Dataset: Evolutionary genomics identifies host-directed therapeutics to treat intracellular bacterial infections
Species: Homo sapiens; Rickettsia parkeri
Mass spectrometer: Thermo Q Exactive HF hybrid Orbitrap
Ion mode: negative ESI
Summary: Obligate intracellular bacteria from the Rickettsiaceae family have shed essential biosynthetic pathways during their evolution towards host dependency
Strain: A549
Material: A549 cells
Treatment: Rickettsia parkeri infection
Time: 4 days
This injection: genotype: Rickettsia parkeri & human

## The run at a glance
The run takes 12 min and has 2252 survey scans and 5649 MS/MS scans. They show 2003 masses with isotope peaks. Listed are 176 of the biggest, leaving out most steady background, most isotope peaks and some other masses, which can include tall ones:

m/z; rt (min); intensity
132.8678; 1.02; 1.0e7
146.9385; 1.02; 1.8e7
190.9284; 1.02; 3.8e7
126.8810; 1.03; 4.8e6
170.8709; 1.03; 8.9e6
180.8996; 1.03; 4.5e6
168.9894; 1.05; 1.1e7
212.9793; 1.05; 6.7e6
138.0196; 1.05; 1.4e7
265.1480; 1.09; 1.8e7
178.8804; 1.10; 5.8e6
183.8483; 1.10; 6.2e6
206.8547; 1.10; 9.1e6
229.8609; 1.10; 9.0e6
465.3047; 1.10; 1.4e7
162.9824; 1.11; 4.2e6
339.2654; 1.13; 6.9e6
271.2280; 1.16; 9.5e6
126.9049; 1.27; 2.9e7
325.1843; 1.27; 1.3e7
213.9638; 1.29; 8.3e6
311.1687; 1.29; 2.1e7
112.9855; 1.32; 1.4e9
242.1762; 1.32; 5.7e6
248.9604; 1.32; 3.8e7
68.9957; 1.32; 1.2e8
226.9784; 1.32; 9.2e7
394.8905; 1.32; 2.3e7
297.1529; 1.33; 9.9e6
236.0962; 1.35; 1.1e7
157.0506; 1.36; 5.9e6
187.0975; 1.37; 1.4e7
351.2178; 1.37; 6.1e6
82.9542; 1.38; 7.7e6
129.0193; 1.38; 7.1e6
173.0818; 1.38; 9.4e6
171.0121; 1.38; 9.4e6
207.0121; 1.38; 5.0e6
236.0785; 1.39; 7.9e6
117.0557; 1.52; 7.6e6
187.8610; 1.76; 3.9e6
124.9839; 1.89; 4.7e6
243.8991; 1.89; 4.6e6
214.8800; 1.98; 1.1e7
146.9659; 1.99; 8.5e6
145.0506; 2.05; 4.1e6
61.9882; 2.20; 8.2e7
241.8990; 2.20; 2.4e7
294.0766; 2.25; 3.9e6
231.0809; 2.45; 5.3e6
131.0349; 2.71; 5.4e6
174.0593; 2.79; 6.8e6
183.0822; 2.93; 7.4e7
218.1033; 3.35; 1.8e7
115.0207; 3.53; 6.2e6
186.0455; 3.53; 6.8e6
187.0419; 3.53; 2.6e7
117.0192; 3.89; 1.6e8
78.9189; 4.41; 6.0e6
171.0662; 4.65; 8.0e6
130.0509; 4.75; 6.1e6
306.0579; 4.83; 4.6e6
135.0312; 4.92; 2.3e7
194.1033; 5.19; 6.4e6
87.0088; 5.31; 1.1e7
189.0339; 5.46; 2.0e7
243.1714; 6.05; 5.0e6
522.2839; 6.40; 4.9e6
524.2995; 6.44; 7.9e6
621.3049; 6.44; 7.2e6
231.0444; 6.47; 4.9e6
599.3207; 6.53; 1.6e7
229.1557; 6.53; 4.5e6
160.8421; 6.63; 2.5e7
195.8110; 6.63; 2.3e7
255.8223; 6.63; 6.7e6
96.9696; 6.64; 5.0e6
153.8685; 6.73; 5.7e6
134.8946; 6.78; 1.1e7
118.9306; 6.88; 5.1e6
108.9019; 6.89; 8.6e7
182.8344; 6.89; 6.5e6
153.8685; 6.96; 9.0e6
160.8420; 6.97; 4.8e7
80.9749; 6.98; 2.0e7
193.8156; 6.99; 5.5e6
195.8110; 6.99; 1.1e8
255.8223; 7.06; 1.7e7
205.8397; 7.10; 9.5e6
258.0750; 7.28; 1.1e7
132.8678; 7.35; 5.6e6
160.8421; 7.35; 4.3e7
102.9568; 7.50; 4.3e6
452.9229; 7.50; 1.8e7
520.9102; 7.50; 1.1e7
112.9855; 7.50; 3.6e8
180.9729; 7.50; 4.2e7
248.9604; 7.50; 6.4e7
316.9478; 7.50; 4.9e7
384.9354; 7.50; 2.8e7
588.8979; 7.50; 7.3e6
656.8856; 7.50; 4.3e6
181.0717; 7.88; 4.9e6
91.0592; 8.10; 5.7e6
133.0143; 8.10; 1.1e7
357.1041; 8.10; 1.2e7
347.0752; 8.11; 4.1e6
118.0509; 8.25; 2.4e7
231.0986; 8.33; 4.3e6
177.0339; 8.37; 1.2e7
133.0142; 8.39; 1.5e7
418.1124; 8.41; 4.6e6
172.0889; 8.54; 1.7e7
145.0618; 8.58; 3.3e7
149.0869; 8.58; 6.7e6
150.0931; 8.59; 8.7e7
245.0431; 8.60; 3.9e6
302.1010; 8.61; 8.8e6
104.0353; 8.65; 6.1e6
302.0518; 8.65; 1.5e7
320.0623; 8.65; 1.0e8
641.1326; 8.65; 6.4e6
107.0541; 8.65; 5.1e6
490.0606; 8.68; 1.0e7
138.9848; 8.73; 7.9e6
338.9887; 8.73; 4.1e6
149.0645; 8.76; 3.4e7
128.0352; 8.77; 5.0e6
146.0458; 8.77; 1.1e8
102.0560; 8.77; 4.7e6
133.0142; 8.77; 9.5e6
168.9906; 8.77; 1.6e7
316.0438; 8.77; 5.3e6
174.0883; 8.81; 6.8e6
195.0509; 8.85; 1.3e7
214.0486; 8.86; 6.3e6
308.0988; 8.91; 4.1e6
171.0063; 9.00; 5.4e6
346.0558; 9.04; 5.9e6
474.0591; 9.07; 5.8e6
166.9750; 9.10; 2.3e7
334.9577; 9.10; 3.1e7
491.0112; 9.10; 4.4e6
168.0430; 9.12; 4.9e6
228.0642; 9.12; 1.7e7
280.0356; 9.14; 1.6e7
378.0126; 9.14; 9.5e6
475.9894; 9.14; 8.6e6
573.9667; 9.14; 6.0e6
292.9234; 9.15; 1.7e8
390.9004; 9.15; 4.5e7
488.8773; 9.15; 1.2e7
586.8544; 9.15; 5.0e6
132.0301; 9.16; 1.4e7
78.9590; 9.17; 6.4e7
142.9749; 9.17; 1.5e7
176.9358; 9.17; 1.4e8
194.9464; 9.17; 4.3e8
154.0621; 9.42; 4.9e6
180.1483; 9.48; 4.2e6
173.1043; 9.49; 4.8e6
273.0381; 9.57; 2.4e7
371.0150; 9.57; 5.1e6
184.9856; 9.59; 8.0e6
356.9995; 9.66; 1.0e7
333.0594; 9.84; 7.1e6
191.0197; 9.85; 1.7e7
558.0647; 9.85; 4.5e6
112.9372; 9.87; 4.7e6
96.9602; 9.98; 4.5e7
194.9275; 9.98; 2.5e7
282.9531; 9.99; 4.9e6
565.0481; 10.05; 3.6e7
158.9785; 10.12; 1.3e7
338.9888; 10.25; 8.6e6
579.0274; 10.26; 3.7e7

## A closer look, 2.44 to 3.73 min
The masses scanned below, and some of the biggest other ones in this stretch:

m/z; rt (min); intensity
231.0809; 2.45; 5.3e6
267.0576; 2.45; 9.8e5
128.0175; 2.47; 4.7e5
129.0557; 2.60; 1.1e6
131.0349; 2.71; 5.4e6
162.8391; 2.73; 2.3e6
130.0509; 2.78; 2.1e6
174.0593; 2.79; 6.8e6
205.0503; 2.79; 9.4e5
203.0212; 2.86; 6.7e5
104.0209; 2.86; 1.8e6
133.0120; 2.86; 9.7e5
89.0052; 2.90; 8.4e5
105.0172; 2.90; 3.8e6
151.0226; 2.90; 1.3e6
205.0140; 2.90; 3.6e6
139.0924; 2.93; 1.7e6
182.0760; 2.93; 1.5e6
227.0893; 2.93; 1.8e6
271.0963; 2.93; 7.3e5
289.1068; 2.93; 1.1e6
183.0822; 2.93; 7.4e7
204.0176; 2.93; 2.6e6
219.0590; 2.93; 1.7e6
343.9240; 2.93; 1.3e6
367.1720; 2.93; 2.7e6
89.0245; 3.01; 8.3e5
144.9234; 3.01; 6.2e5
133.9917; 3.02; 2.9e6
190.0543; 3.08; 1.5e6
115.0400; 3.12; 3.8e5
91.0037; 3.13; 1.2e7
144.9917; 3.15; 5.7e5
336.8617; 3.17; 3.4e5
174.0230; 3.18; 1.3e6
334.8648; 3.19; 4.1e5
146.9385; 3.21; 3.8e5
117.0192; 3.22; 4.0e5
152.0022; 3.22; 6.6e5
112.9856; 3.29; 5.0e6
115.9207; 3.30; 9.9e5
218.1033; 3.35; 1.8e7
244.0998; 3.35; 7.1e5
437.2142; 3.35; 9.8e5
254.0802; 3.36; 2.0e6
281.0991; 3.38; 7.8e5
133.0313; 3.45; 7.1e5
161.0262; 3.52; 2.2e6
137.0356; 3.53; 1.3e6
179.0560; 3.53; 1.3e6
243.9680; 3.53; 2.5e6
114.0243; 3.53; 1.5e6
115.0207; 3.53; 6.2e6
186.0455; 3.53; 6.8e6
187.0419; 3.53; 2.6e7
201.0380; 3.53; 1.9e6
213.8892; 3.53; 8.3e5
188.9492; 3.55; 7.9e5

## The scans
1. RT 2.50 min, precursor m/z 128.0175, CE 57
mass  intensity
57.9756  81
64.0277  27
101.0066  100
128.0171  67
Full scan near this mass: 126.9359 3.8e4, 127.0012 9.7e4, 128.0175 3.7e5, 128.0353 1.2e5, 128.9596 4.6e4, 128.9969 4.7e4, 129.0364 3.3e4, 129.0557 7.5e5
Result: Losses from the precursor: HCN to 101.0066. Peaks explained: 101.0066 C4H5OS-, 57.9756 CNS-. C5H6NOS-; most likely C5H7NOS as [M-H]-. No structure assigned.

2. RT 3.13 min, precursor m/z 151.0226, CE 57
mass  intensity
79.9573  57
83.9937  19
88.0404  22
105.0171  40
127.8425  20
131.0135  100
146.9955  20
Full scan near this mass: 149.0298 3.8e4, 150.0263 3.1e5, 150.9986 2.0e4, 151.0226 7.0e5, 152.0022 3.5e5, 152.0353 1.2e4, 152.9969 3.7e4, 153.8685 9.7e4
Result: Losses from the precursor: CH2O2 to 105.0171. No confident formula. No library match.

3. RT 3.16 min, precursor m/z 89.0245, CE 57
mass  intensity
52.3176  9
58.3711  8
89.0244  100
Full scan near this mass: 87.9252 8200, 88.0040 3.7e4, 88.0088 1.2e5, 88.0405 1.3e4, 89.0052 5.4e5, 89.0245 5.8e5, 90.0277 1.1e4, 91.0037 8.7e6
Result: Ion formula C3H5O3-; adduct and structure open. This scan alone may not settle the call.

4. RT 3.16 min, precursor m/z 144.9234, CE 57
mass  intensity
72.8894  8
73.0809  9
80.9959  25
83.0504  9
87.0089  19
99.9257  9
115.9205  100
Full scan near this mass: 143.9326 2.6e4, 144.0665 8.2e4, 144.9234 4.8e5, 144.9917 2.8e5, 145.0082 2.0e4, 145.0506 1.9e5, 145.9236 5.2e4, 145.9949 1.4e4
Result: Reads as iron adduct ion (FeC2HO4-). This scan alone may not settle the call. The spectrum may be mixed.

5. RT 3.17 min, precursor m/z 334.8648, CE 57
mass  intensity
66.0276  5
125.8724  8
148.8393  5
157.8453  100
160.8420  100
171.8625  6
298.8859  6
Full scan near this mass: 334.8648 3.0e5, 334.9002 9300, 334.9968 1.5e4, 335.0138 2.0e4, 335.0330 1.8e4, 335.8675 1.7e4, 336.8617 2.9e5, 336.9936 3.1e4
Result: Likely inorganic or metal-containing ion.

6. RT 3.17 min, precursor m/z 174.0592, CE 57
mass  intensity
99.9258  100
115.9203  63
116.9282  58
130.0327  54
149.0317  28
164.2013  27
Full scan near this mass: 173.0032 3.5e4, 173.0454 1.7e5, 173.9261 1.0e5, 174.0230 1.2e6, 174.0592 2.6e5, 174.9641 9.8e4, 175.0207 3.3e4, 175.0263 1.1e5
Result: Ion formula probably C7H12NO2S-. This scan alone may not settle the call. Some main peaks are unassigned, so the spectrum may be mixed. The spectrum may be mixed.

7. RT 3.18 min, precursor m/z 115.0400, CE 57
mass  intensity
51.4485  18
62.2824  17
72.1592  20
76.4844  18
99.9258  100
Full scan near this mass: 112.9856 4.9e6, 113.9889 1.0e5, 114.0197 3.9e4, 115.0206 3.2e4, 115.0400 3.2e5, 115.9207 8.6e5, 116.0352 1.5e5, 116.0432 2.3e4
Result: Ion formula C5H7O3-; adduct and structure open. This scan alone may not settle the call. Some main peaks are unassigned, so the spectrum may be mixed.

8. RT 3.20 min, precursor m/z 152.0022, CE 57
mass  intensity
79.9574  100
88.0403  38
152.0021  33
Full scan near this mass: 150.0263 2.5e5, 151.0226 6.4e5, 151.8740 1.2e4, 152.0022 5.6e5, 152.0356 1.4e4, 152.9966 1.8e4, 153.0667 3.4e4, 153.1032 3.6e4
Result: C3H6NO4S-; most likely C3H7NO4S as [M-H]-. No structure assigned.
Chance of each structure for C3H7NO4S [M-H]-:
- 2-amino-1-oxopropane-1-sulfonic acid, CC(N)C(=O)S(=O)(=O)O: 0.22
- dimethylamino(oxo)methanesulfonic acid, CN(C)C(=O)S(=O)(=O)O: 0.11
- 2-(methylamino)-2-oxoethanesulfonic acid, CNC(=O)CS(=O)(=O)O: 0.06
- none of these: 0.61

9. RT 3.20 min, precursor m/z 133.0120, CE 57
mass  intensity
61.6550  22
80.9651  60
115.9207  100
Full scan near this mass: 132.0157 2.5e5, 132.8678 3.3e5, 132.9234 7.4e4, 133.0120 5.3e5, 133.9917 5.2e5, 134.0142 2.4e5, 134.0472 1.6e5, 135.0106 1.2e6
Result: Likely inorganic or metal-containing ion. This scan alone may not settle the call.

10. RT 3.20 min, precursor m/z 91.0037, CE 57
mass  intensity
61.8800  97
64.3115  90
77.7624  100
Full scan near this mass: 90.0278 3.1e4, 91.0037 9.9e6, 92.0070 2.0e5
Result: Ion formula probably C2H3O4-. This scan alone may not settle the call. Some main peaks are unassigned, so the spectrum may be mixed.

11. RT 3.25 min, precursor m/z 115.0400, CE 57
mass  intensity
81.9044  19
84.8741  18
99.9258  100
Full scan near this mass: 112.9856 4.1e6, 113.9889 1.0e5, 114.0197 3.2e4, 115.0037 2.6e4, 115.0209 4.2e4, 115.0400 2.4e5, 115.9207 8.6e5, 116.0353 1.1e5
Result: Ion formula C5H7O3-; adduct and structure open. Some main peaks are unassigned, so the spectrum may be mixed.

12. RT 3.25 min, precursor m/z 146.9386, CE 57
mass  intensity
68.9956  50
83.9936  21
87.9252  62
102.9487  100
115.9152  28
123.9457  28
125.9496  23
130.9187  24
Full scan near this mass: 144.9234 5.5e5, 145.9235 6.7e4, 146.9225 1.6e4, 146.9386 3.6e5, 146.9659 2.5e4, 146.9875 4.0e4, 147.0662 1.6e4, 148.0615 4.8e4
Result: Reads as iron adduct ion (FeC2H3O4-).

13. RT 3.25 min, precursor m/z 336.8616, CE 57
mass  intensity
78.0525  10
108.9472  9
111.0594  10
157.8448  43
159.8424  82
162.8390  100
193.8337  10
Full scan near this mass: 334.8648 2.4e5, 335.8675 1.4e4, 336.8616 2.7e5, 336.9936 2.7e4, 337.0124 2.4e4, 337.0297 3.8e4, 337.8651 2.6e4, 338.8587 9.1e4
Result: Likely inorganic or metal-containing ion.

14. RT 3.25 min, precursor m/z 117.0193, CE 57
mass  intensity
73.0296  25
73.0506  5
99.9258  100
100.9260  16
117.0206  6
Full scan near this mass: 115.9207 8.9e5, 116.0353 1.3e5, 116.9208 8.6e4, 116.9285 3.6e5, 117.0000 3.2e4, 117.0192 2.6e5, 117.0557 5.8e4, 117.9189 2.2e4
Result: C4H5O4-; most likely C4H6O4 as [M-H]-. No structure assigned. The spectrum may be mixed.

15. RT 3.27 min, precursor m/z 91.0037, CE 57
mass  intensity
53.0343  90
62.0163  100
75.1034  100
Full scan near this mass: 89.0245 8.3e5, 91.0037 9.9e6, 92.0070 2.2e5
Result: Ion formula probably C2H3O4-. Some main peaks are unassigned, so the spectrum may be mixed.

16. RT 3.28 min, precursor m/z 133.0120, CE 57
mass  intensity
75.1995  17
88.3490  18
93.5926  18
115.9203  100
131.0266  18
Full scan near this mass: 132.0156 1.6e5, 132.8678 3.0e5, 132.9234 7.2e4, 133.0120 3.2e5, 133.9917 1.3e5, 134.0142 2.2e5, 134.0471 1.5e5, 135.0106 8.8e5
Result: Likely inorganic or metal-containing ion. This scan alone may not settle the call. The spectrum may be mixed.

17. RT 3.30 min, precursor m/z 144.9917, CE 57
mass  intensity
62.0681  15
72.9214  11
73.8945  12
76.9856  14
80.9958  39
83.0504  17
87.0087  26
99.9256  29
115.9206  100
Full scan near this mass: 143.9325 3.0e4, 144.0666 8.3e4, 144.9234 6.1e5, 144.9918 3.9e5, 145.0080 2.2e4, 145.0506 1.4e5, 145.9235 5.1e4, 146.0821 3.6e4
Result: Ion formula probably C3HF4O2-. This scan alone may not settle the call. Some main peaks are unassigned, so the spectrum may be mixed. The spectrum may be mixed.

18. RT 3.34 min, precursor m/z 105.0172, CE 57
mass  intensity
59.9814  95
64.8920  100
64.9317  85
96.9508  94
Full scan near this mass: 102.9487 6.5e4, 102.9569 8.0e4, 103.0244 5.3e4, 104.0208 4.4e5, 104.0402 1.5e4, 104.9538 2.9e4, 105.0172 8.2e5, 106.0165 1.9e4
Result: Likely inorganic or metal-containing ion.

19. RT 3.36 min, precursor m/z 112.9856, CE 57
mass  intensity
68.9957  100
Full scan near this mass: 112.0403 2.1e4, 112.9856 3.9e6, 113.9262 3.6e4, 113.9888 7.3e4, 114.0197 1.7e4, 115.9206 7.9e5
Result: Losses from the precursor: CO2 to 68.9957. Ion formula probably C2H2NaO4-. Another ion of the same compound would help confirm this.

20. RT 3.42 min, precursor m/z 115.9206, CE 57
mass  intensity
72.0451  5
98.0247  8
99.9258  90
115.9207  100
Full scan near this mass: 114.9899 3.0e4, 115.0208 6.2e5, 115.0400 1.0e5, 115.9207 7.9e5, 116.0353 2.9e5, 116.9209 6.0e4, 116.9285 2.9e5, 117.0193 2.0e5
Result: No confident formula. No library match.

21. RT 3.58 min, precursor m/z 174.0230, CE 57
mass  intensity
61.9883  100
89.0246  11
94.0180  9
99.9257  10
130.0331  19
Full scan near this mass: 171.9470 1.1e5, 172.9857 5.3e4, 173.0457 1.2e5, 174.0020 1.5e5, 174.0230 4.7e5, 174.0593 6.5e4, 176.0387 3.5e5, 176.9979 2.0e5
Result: Losses from the precursor: CO2 to 130.0331. Assigned product ions: 130.0331 C5H8NOS-, 89.0246 C3H5O3-. Ion formula probably C6H8NO3S-.

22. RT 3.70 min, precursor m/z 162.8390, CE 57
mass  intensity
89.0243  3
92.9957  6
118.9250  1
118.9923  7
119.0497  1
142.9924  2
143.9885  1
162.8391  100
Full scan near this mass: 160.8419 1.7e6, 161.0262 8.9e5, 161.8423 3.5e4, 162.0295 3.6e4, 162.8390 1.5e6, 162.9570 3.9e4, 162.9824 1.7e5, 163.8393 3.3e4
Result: No confident formula. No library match.

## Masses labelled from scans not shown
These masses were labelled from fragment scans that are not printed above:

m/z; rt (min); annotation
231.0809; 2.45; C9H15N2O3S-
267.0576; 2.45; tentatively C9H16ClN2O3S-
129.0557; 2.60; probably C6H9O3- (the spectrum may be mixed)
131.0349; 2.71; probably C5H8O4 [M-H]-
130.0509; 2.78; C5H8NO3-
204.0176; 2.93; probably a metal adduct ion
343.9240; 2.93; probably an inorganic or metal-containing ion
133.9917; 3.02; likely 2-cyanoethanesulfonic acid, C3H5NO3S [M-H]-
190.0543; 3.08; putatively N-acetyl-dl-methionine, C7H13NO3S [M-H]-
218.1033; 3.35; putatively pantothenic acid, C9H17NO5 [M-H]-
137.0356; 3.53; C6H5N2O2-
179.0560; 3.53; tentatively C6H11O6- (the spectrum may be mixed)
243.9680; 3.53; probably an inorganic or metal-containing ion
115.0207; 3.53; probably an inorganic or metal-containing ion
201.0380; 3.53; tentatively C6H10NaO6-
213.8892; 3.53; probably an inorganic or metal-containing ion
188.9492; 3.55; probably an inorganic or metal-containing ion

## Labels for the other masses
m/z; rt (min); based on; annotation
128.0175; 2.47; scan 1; probably C5H7NOS [M-H]-
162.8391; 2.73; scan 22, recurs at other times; unknown (perhaps background, or a peak's tail)
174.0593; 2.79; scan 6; tentatively C7H12NO2S- (the spectrum may be mixed)
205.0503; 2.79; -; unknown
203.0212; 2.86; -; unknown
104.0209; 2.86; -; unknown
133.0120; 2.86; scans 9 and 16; probably an inorganic or metal-containing ion
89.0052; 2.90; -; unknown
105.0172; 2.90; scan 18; probably an inorganic or metal-containing ion
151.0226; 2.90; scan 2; unknown
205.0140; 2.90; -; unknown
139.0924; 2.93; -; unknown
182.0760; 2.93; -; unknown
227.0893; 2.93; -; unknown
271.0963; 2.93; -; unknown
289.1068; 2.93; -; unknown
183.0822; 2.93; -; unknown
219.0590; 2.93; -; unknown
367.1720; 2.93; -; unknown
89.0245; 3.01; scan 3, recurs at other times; probably C3H5O3- (perhaps background, or a peak's tail)
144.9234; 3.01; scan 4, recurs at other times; probably an iron adduct ion (perhaps background, or a peak's tail)
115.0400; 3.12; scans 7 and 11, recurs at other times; probably C5H7O3- (the spectrum may be mixed) (perhaps background, or a peak's tail)
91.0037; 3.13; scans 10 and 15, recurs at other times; tentatively C2H3O4- (the spectrum may be mixed) (perhaps background, or a peak's tail)
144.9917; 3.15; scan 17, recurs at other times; tentatively C3HF4O2- (the spectrum may be mixed) (perhaps background, or a peak's tail)
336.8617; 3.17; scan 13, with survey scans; probably an isotope peak of 334.8648
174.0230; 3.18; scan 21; tentatively C6H8NO3S-
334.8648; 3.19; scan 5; probably an inorganic or metal-containing ion
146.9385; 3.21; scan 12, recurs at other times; probably an iron adduct ion (perhaps background, or a peak's tail)
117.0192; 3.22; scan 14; probably C4H6O4 [M-H]- (the spectrum may be mixed)
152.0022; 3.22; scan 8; probably C3H7NO4S [M-H]-
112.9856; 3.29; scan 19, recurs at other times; tentatively C2H2NaO4- (perhaps background, or a peak's tail)
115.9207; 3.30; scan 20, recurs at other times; unknown (perhaps background, or a peak's tail)
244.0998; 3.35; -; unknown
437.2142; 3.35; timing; probably [2M-H]- of the molecule that gives 218.1033 (putatively pantothenic acid)
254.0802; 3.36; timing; probably [M+Cl]- of the molecule that gives 218.1033 (putatively pantothenic acid)
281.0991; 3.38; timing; probably [M+NO3]- of the molecule that gives 218.1033 (putatively pantothenic acid)
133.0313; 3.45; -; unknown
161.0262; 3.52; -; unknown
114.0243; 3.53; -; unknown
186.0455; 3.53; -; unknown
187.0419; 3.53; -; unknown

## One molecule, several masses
- At 3.35 min, 4 masses probably come from one molecule, putatively pantothenic acid (C9H17NO5): 218.1033 [M-H]-, 254.0802 [M+Cl]-, 281.0991 [M+NO3]- and 437.2142 [2M-H]-.